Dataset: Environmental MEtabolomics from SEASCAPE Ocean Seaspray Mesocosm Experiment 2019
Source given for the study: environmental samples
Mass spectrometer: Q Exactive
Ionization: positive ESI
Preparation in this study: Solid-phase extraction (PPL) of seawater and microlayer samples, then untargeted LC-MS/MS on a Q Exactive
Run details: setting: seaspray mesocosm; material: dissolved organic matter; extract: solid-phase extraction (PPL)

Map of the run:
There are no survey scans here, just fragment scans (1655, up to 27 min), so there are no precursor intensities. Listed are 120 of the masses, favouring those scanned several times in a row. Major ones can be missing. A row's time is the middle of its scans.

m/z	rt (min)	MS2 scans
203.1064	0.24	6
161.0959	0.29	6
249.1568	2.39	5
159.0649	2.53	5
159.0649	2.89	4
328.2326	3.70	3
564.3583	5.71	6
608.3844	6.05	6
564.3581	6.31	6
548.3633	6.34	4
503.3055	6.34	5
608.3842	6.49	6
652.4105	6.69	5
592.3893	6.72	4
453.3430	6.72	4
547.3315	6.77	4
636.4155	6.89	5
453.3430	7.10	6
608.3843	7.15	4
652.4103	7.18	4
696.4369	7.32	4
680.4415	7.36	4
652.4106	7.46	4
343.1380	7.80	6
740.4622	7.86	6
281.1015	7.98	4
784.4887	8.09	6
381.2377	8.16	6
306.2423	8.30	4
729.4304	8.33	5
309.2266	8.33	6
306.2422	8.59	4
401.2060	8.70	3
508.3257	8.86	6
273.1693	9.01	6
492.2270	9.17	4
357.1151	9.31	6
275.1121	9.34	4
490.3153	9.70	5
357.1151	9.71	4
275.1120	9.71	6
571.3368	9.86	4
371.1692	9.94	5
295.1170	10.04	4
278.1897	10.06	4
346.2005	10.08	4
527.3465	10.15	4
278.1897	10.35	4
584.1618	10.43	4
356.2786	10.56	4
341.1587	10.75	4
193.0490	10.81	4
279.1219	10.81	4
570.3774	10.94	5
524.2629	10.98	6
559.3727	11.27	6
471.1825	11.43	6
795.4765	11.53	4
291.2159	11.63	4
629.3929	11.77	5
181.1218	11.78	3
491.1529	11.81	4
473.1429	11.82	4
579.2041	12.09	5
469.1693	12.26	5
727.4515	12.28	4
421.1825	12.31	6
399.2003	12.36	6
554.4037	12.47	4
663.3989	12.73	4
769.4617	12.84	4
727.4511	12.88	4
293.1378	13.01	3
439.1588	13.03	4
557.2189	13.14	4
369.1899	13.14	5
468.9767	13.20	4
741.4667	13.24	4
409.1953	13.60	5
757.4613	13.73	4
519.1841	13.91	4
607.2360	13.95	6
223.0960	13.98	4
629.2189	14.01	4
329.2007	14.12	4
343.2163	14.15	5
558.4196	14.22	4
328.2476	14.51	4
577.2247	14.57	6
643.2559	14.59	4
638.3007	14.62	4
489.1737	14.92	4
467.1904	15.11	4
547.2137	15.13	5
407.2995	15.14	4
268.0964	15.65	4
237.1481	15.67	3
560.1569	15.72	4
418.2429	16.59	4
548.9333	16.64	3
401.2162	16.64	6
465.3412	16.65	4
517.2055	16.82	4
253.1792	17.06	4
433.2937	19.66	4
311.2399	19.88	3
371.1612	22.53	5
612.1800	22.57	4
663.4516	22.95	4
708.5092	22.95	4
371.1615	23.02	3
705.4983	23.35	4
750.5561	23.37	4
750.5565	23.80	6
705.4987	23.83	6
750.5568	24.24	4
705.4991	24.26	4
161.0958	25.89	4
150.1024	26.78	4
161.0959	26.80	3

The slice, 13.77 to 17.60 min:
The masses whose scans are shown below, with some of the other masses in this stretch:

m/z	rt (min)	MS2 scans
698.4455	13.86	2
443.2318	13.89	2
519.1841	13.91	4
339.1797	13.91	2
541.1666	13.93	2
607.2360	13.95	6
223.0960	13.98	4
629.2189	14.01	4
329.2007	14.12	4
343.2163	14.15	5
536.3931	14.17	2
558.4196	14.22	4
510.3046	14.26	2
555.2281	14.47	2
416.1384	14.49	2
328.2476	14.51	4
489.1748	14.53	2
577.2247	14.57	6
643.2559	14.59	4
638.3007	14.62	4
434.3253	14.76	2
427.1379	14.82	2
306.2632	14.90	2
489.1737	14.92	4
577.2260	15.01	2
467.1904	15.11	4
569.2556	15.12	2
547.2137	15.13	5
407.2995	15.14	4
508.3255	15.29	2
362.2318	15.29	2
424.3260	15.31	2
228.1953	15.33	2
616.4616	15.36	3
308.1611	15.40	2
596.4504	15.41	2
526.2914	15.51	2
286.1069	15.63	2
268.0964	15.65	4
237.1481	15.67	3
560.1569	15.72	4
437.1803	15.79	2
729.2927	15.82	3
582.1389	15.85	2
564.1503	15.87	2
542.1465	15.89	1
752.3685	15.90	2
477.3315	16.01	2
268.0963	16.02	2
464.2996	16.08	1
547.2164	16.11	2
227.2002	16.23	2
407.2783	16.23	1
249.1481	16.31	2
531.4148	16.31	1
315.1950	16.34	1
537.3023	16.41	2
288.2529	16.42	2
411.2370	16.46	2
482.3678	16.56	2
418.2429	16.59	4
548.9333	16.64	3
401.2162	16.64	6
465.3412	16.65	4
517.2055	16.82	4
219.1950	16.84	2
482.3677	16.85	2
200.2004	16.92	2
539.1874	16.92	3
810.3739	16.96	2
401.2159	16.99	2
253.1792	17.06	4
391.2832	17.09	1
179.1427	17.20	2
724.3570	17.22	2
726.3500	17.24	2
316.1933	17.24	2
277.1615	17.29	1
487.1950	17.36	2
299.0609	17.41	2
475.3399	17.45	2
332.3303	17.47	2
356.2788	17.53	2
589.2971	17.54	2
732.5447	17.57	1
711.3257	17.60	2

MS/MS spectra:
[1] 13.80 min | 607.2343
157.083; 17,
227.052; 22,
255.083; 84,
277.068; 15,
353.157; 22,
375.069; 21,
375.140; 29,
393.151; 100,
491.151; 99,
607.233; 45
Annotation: Likely formula C28H40O13 ([M+Na]+, ion C28H40NaO13+). Confidence 0.97.
Fragment ions: 157.083 C6H14NaO3+; 227.052 C8H12NaO6+; 255.083 C10H16NaO6+; 277.068 C12H14NaO6+; 353.157 C16H26NaO7+; 375.069 C16H16NaO9+; 375.140 C18H24NaO7+; 393.151 C18H26NaO8+; 491.151 C22H28NaO11+ (loss of C6H12O2); 607.233 precursor

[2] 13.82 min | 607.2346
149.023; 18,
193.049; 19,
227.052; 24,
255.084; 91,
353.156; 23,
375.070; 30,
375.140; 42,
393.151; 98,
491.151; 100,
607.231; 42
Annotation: Likely formula C28H40O13 ([M+Na]+, ion C28H40NaO13+). Confidence 0.97.
Fragment ions: 149.023 C8H5O3+; 193.049 C10H9O4+; 227.052 C8H12NaO6+; 255.084 C10H16NaO6+; 353.156 C16H26NaO7+; 375.140 C18H24NaO7+; 393.151 C18H26NaO8+; 491.151 C22H28NaO11+ (loss of C6H12O2); 607.231 precursor

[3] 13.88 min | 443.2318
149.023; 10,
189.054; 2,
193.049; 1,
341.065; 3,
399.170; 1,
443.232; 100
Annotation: Ion formula C28H31N2O3+; adduct and structure open. Confidence 0.98. Class: Benzopyrans.
Fragment ions: 149.023 C8H5O3+; 189.054 C11H9O3+; 399.170 C25H23N2O3+ (loss of C3H8); 443.232 precursor

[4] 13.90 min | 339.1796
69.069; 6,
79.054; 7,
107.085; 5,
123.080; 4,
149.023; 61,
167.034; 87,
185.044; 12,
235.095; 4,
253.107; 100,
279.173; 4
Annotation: Likely formula C18H26O6 ([M+H]+, ion C18H27O6+). Confidence 0.98. Class: Benzene and substituted derivatives.
Fragment ions: 69.069 C5H9+; 79.054 C6H7+; 107.085 C8H11+; 149.023 C8H5O3+ (loss of C10H22O3); 167.034 C8H7O4+ (loss of C10H20O2); 185.044 C8H9O5+ (loss of C10H18O); 235.095 C13H15O4+ (loss of C5H12O2); 253.107 C13H17O5+ (loss of C5H10O)
Structure candidates for C18H26O6 [M+H]+, most likely first: bis(3-hydroxy-2,2-dimethylpropyl) benzene-1,4-dicarboxylate, CC(C)(CO)COC(=O)c1ccc(C(=O)OCC(C)(C)CO)cc1: 0.29; bis(5-hydroxypentyl) benzene-1,4-dicarboxylate, O=C(OCCCCCO)c1ccc(C(=O)OCCCCCO)cc1: 0.19; other: 0.52

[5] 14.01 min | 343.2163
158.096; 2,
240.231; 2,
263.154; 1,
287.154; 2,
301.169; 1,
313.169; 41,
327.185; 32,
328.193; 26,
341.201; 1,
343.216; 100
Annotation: Ion formula C24H27N2+; adduct and structure open. Confidence 1.00.
Fragment ions: 158.096 C11H12N+ (loss of C13H15N); 287.154 C20H19N2+ (loss of C4H8); 313.169 C22H21N2+ (loss of C2H6); 327.185 C23H23N2+ (loss of CH4); 328.193 C23H24N2+•; 343.216 precursor

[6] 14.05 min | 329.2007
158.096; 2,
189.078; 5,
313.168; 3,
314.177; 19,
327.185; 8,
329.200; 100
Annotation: Ion formula probably C23H25N2+. Confidence 0.87.
Fragment ions: 158.096 C11H12N+ (loss of C12H13N); 313.168 C22H21N2+ (loss of CH4); 314.177 C22H22N2+•; 329.200 precursor

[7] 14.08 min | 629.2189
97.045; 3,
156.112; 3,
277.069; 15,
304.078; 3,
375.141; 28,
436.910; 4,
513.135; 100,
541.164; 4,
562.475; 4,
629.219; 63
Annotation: This mass peaks at the same time as that of scan 1, and together they fit one molecule, C28H40O13, as [M+Na]+ there and [M+2Na-H]+ here. From this scan alone: Likely formula C30H38O13 ([M+Na]+, ion C30H38NaO13+). Confidence 0.94.
Fragment ions: 277.069 C14H13O6+; 375.141 C18H24NaO7+; 513.135 C24H26NaO11+ (loss of C6H12O2); 629.219 precursor

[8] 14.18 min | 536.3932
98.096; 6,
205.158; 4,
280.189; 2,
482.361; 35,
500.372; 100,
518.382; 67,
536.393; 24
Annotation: Ion formula C31H54NO6+; adduct and structure open. Confidence 0.99.
Fragment ions: 98.096 C6H12N+; 205.158 C14H21O+; 482.361 C31H48NO3+ (loss of 3 H2O); 500.372 C31H50NO4+ (loss of 2 H2O); 518.382 C31H52NO5+ (loss of H2O); 536.393 precursor

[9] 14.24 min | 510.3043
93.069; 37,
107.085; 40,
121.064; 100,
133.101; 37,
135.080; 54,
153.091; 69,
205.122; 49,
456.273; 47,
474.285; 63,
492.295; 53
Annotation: Ion formula C27H44NO8+; adduct and structure open. Confidence 1.00.
Fragment ions: 93.069 C7H9+; 107.085 C8H11+; 121.064 C8H9O+; 133.101 C10H13+; 135.080 C9H11O+; 153.091 C9H13O2+; 205.122 C13H17O2+; 456.273 C27H38NO5+ (loss of 3 H2O); 474.285 C27H40NO6+ (loss of 2 H2O); 492.295 C27H42NO7+ (loss of H2O)

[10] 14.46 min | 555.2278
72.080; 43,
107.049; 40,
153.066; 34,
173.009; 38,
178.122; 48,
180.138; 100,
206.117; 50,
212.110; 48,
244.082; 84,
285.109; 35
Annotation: Likely formula C25H38N4O6S2 ([M+H]+, ion C25H39N4O6S2+). Confidence 0.92.
Fragment ions: 72.080 C4H10N+; 107.049 C7H7O+; 153.066 C7H9N2O2+; 173.009 C7H9OS2+; 178.122 C11H16NO+; 180.138 C11H18NO+; 206.117 C12H16NO2+; 212.110 C11H18NOS+; 244.082 C11H18NOS2+; 285.109 C13H21N2OS2+

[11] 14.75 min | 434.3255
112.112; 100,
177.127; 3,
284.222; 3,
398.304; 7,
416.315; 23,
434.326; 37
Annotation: Ion formula C26H44NO4+; adduct and structure open. Confidence 1.00.
Fragment ions: 112.112 C7H14N+; 398.304 C26H40NO2+ (loss of 2 H2O); 416.315 C26H42NO3+ (loss of H2O); 434.326 precursor

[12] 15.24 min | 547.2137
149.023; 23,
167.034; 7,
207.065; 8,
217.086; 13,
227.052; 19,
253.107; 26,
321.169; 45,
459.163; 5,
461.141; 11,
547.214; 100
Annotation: Likely formula C26H36O11 ([M+Na]+, ion C26H36NaO11+). Confidence 0.82.
Fragment ions: 149.023 C8H5O3+; 167.034 C8H7O4+; 207.065 C11H11O4+; 217.086 C13H13O3+; 227.052 C8H12NaO6+; 253.107 C13H17O5+; 321.169 C18H25O5+; 459.163 C24H27O9+; 547.214 precursor

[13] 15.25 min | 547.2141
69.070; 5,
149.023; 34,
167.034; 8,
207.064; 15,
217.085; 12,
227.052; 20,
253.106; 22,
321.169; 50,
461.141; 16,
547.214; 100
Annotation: Likely formula C26H36O11 ([M+Na]+, ion C26H36NaO11+). This scan alone may not settle the call. Confidence 0.77.
Fragment ions: 69.070 C5H9+; 149.023 C8H5O3+; 167.034 C8H7O4+; 207.064 C11H11O4+; 217.085 C13H13O3+; 227.052 C8H12NaO6+; 253.106 C13H17O5+; 321.169 C18H25O5+; 461.141 C21H26NaO10+ (loss of C5H10O); 547.214 precursor

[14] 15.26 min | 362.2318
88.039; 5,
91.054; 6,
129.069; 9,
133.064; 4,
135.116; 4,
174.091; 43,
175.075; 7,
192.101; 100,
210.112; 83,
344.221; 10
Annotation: Likely formula C21H31NO4 ([M+H]+, ion C21H32NO4+). Confidence 0.72.
Fragment ions: 88.039 C3H6NO2+; 91.054 C7H7+; 129.069 C10H9+; 133.064 C9H9O+; 135.116 C10H15+; 174.091 C11H12NO+ (loss of C10H20O3); 175.075 C11H11O2+ (loss of C10H21NO2); 192.101 C11H14NO2+ (loss of C10H18O2); 210.112 C11H16NO3+ (loss of C10H16O); 344.221 C21H30NO3+ (loss of H2O)

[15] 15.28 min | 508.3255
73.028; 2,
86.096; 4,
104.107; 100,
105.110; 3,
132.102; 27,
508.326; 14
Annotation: [M+H]+ of C28H45NO7; probably CCC=CCC=CCC=CCC=CCC=CCC(=O)OCC(O)COC(OCC[N+](C)(C)C)C(=O)[O-] or a near isomer. Confidence 0.71.
Fragment ions: 86.096 C5H12N+; 104.107 C5H14NO+; 132.102 C6H14NO2+; 508.326 precursor

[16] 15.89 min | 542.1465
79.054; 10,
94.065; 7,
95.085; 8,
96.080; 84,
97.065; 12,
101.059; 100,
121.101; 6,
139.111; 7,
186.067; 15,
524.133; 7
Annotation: Candidate ion formulas, none certain: C27H28NO9S+, score 0.56; C18H28N3O16+, score 0.21. If right, neutral C27H27NO9S, [M+H]+. If C27H28NO9S+: fragment formulas: 139.111 C9H15O+, 121.101 C9H13+, 101.059 C5H9O2+, 97.065 C6H9O+, 96.080 C6H10N+, 95.085 C7H11+, 94.065 C6H8N+, 79.054 C6H7+.

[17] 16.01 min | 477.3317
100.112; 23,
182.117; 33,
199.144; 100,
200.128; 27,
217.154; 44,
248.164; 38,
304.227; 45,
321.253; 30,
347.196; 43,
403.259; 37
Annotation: Likely formula C27H44N2O5 ([M+H]+, ion C27H45N2O5+). Confidence 0.99.
Fragment ions: 100.112 C6H14N+; 182.117 C10H16NO2+; 199.144 C10H19N2O2+; 200.128 C10H18NO3+; 217.154 C10H21N2O3+; 248.164 C15H22NO2+; 304.227 C19H30NO2+ (loss of C8H15NO3); 321.253 C19H33N2O2+ (loss of C8H12O3); 347.196 C19H27N2O4+ (loss of C8H18O); 403.259 C23H35N2O4+ (loss of C4H10O)
Structure candidates for C27H44N2O5 [M+H]+, most likely first: CC(C)(C)c1cc(CCC(=O)NCCCCCCNC(=O)CCC(=O)O)cc(C(C)(C)C)c1O (in silico): 0.21; other: 0.79

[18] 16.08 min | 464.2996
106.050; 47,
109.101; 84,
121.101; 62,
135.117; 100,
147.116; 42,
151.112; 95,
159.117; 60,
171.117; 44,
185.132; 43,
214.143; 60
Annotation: Ion formula C26H42NO6+; adduct and structure open. Confidence 1.00.
Fragment ions: 106.050 C3H8NO3+; 109.101 C8H13+; 121.101 C9H13+; 135.117 C10H15+; 147.116 C11H15+; 151.112 C10H15O+; 159.117 C12H15+; 171.117 C13H15+; 185.132 C14H17+; 214.143 C11H20NO3+

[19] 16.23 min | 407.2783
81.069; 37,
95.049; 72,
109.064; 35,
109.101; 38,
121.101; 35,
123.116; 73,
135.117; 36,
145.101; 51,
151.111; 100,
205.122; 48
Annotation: Ion formula C24H39O5+; adduct and structure open. Confidence 1.00.
Fragment ions: 81.069 C6H9+; 95.049 C6H7O+; 109.064 C7H9O+; 109.101 C8H13+; 121.101 C9H13+; 123.116 C9H15+; 135.117 C10H15+; 145.101 C11H13+; 151.111 C10H15O+; 205.122 C13H17O2+

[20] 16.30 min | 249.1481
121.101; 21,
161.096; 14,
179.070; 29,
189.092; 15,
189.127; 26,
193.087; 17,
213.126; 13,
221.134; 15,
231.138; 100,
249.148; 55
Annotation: Likely formula C15H20O3 ([M+H]+, ion C15H21O3+). Confidence 0.73.
Fragment ions: 121.101 C9H13+ (loss of C6H8O3); 161.096 C11H13O+ (loss of C4H8O2); 179.070 C10H11O3+ (loss of C5H10); 189.127 C13H17O+ (loss of C2H4O2); 213.126 C15H17O+ (loss of 2 H2O); 231.138 C15H19O2+ (loss of H2O); 249.148 precursor

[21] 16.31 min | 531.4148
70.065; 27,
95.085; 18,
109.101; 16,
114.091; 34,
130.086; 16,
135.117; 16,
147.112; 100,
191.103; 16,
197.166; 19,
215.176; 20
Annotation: Ion formula C32H55N2O4+; adduct and structure open. Confidence 0.95. Class: Prenol lipids.
Fragment ions: 70.065 C4H8N+; 95.085 C7H11+; 109.101 C8H13+; 114.091 C6H12NO+; 130.086 C6H12NO2+; 135.117 C10H15+; 147.112 C6H15N2O2+; 191.103 C7H15N2O4+

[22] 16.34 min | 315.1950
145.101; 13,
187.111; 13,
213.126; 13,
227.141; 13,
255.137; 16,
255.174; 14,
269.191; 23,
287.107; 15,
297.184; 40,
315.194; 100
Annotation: Ion formula C20H27O3+; adduct and structure open. Confidence 1.00.
Fragment ions: 145.101 C11H13+ (loss of C9H14O3); 187.111 C13H15O+ (loss of C7H12O2); 213.126 C15H17O+ (loss of C5H10O2); 227.141 C16H19O+ (loss of C4H8O2); 255.137 C17H19O2+ (loss of C3H8O); 255.174 C18H23O+ (loss of C2H4O2); 297.184 C20H25O2+ (loss of H2O); 315.194 precursor

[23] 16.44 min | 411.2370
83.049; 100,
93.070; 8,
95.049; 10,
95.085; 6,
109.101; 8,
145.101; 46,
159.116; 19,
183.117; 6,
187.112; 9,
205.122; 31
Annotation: Likely formula C22H34O7 ([M+H]+, ion C22H35O7+). Confidence 0.93.
Fragment ions: 83.049 C5H7O+; 93.070 C7H9+; 95.049 C6H7O+; 95.085 C7H11+; 109.101 C8H13+; 145.101 C11H13+; 159.116 C12H15+; 183.117 C14H15+; 187.112 C13H15O+; 205.122 C13H17O2+

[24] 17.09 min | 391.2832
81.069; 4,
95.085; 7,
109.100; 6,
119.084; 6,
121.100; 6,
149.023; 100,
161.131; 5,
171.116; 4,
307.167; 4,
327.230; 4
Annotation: Ion formula C24H39O4+; adduct and structure open. Confidence 0.99. Class: Benzene and substituted derivatives.
Fragment ions: 95.085 C7H11+; 109.100 C8H13+; 119.084 C9H11+; 121.100 C9H13+; 149.023 C8H5O3+
Structure candidates for C24H40O5 [M+H-H2O]+, most likely first: Butaprost, CCCC1(C(O)CC=CC2C(O)CC(=O)C2CCCCCCC(=O)OC)CCC1: 0.25; other: 0.75

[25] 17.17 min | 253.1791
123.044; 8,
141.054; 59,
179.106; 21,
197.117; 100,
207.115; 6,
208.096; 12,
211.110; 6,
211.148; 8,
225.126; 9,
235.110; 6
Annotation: Likely formula C15H24O3 ([M+H]+, ion C15H25O3+). Confidence 0.93.
Fragment ions: 123.044 C7H7O2+ (loss of C8H18O); 141.054 C7H9O3+ (loss of C8H16); 179.106 C11H15O2+ (loss of C4H10O); 197.117 C11H17O3+ (loss of C4H8)

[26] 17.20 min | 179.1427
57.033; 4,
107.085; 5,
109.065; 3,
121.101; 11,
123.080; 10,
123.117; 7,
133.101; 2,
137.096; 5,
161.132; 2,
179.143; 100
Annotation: Likely formula C12H18O ([M+H]+, ion C12H19O+). Confidence 0.77.
Fragment ions: 57.033 C3H5O+ (loss of C9H14); 107.085 C8H11+ (loss of C4H8O); 109.065 C7H9O+ (loss of C5H10); 121.101 C9H13+ (loss of C3H6O); 123.080 C8H11O+ (loss of C4H8); 123.117 C9H15+ (loss of C3H4O); 133.101 C10H13+ (loss of C2H6O); 137.096 C9H13O+ (loss of C3H6); 161.132 C12H17+ (loss of H2O); 179.143 precursor

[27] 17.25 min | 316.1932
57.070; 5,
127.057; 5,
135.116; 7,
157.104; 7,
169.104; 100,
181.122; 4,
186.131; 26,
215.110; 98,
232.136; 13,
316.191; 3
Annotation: Likely formula C16H29NO3S ([M+H]+, ion C16H30NO3S+). Confidence 0.93.
Fragment ions: 57.070 C4H9+; 127.057 C7H11S+ (loss of C9H19NO3); 135.116 C10H15+ (loss of C6H15NO3S); 157.104 C9H17S+ (loss of C7H13NO3); 169.104 C10H17S+ (loss of C6H13NO3); 186.131 C10H20NS+ (loss of C6H10O3); 215.110 C11H19O2S+ (loss of C5H11NO); 232.136 C11H22NO2S+ (loss of C5H8O); 316.191 precursor

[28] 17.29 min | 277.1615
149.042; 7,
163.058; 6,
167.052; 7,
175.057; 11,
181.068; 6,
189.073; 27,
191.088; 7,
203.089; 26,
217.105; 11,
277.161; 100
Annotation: Ion formula C17H25OS+; adduct and structure open. Confidence 0.91.
Fragment ions: 149.042 C9H9S+ (loss of C8H16O); 163.058 C10H11S+ (loss of C7H14O); 167.052 C9H11OS+ (loss of C8H14); 175.057 C11H11S+ (loss of C6H14O); 181.068 C10H13OS+ (loss of C7H12); 189.073 C12H13S+ (loss of C5H12O); 191.088 C12H15S+ (loss of C5H10O); 203.089 C13H15S+ (loss of C4H10O); 217.105 C14H17S+ (loss of C3H8O); 277.161 precursor

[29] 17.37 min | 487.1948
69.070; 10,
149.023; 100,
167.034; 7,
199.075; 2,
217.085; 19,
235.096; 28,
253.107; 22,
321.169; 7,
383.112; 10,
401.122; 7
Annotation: Ion formula C26H31O9+; adduct and structure open. Confidence 0.94.
Fragment ions: 69.070 C5H9+; 149.023 C8H5O3+; 167.034 C8H7O4+; 217.085 C13H13O3+; 235.096 C13H15O4+; 253.107 C13H17O5+; 321.169 C18H25O5+ (loss of C8H6O4); 383.112 C21H19O7+ (loss of C5H12O2); 401.122 C21H21O8+ (loss of C5H10O)

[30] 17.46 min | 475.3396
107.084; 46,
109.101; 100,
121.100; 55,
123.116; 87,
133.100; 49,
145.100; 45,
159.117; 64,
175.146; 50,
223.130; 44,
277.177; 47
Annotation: By mass alone: 159.117 C12H15+, 123.116 C9H15+, 109.101 C8H13+.

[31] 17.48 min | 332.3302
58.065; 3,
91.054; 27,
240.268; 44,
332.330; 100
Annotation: [M]+ of C23H42N: Benzyl-dimethyl-tetradecylammonium, CCCCCCCCCCCCCC[N+](C)(C)Cc1ccccc1, or an isomer much like it. Confidence 0.97. Class: Benzene and substituted derivatives.
Fragment ions: 58.065 C3H8N+; 91.054 C7H7+; 240.268 C16H34N+ (loss of C7H8); 332.330 precursor

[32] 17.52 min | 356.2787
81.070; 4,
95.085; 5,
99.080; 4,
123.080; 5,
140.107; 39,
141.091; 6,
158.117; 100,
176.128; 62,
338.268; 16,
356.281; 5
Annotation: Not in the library, but it fragments like a known compound (CC(C)CC1NC(=O)CCCCCCCC(C)OC(=O)CC1O) offset by +28.0313 = +C2H4. Formula C20H37NO4, [M+H]+. The formula is firmer than the structure.
Fragment ions: 123.080 C8H11O+; 140.107 C8H14NO+; 158.117 C8H16NO2+ (loss of C12H22O2); 176.128 C8H18NO3+ (loss of C12H20O); 338.268 C20H36NO3+ (loss of H2O); 356.281 precursor

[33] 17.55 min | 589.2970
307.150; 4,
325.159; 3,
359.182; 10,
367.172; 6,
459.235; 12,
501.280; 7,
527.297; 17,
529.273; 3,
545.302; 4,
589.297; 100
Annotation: Likely formula C30H46O10 ([M+Na]+, ion C30H46NaO10+). Confidence 0.97.
Fragment ions: 307.150 C15H24NaO5+; 359.182 C19H28NaO5+; 367.172 C17H28NaO7+; 501.280 C27H42NaO7+ (loss of C3H4O3); 527.297 C29H44NaO7+ (loss of CH2O3); 589.297 precursor

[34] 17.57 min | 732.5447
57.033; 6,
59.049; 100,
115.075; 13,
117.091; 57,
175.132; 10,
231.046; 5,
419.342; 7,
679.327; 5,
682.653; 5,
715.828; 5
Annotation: [M+NH4]+ of C36H74O13: PPG (12), CC(O)COC(C)COC(C)COC(C)COC(C)COC(C)COC(C)COC(C)COC(C)COC(C)COC(C)COC(C)CO. Confidence 0.91.
Fragment ions: 57.033 C3H5O+; 59.049 C3H7O+; 115.075 C6H11O2+; 117.091 C6H13O2+; 175.132 C9H19O3+
Structure candidates for C36H74O13 [M+NH4]+, most likely first: PPG (12), CC(O)COC(C)COC(C)COC(C)COC(C)COC(C)COC(C)COC(C)COC(C)COC(C)COC(C)COC(C)CO: 0.91; other: 0.09

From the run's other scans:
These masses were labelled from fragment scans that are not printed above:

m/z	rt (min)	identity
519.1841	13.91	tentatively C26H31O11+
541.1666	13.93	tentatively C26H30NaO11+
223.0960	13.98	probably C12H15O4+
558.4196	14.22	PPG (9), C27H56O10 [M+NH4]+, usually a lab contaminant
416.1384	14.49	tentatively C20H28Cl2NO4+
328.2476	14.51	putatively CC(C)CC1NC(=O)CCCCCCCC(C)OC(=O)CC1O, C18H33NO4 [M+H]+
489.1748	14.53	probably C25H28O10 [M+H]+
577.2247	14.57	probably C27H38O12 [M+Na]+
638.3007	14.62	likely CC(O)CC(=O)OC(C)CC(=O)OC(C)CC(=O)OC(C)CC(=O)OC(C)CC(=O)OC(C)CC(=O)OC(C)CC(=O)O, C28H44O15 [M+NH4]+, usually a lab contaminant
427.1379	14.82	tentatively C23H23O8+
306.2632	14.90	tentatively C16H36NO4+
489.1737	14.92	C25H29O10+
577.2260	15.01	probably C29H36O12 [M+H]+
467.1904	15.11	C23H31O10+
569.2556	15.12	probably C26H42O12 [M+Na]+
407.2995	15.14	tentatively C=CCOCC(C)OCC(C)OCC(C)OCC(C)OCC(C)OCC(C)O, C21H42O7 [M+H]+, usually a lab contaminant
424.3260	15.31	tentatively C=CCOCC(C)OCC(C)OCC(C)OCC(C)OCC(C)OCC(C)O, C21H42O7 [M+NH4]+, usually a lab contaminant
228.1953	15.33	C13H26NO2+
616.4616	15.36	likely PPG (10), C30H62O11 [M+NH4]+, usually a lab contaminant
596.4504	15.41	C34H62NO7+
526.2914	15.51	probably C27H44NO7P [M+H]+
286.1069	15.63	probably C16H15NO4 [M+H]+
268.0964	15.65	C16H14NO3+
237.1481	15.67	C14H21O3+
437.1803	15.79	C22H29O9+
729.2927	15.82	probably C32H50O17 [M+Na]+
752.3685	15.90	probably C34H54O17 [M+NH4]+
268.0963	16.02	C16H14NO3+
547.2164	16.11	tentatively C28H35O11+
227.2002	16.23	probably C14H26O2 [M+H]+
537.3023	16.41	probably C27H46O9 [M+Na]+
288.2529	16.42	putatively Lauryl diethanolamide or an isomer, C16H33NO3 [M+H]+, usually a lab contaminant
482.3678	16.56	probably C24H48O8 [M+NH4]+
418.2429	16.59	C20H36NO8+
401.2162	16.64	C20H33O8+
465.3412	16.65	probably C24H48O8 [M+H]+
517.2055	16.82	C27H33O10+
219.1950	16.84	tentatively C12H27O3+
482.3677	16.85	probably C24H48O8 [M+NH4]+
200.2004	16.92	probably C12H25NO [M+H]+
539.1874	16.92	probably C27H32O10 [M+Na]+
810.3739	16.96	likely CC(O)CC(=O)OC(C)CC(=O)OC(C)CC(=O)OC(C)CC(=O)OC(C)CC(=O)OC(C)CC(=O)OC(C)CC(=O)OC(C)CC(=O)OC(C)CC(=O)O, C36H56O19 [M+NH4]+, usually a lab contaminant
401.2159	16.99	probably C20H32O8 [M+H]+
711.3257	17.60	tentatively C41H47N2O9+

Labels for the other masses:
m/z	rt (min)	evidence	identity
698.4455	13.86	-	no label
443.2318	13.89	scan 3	C28H31N2O3+
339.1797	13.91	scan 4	probably C18H26O6 [M+H]+
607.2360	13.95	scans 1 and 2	probably C28H40O13 [M+Na]+
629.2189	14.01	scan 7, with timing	probably C30H38O13 [M+Na]+, though it may just be [M+2Na-H]+ of the molecule that gives 607.2360 (C28H40O13)
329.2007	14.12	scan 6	tentatively C23H25N2+
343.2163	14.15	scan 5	C24H27N2+
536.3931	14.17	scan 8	C31H54NO6+
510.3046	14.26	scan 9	C27H44NO8+
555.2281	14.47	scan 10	probably C25H38N4O6S2 [M+H]+
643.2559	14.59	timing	probably [M+Na]+ of the molecule that gives 638.3007 (C28H44O15), usually a lab contaminant
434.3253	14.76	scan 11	C26H44NO4+
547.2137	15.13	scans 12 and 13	probably C26H36O11 [M+Na]+
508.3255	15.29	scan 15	likely CCC=CCC=CCC=CCC=CCC=CCC(=O)OCC(O)COC(OCC[N+](C)(C)C)C(=O)[O-] or an isomer, C28H45NO7 [M+H]+
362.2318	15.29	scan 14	probably C21H31NO4 [M+H]+
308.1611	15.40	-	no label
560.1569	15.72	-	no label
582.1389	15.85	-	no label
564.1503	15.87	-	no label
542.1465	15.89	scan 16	no label
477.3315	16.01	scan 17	probably C27H44N2O5 [M+H]+
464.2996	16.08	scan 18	C26H42NO6+
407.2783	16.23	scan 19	C24H39O5+
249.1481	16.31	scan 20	probably C15H20O3 [M+H]+
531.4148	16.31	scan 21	C32H55N2O4+
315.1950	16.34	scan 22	C20H27O3+
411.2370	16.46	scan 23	probably C22H34O7 [M+H]+
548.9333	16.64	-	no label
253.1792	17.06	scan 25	probably C15H24O3 [M+H]+
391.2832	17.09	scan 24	C24H39O4+
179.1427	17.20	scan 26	probably C12H18O [M+H]+
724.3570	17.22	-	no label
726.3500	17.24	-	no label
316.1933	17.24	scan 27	probably C16H29NO3S [M+H]+
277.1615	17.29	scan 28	C17H25OS+
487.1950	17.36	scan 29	C26H31O9+
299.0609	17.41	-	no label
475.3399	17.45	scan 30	no label
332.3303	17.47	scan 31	Benzyl-dimethyl-tetradecylammonium or an isomer, C23H42N [M]+, usually a lab contaminant
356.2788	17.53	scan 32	probably C20H37NO4 [M+H]+
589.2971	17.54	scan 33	probably C30H46O10 [M+Na]+
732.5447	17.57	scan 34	PPG (12), C36H74O13 [M+NH4]+, usually a lab contaminant

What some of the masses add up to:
- At 14.62 min, 2 masses probably come from one molecule, likely CC(O)CC(=O)OC(C)CC(=O)OC(C)CC(=O)OC(C)CC(=O)OC(C)CC(=O)OC(C)CC(=O)OC(C)CC(=O)O (C28H44O15), usually a lab contaminant: 638.3007 [M+NH4]+ and 643.2559 [M+Na]+.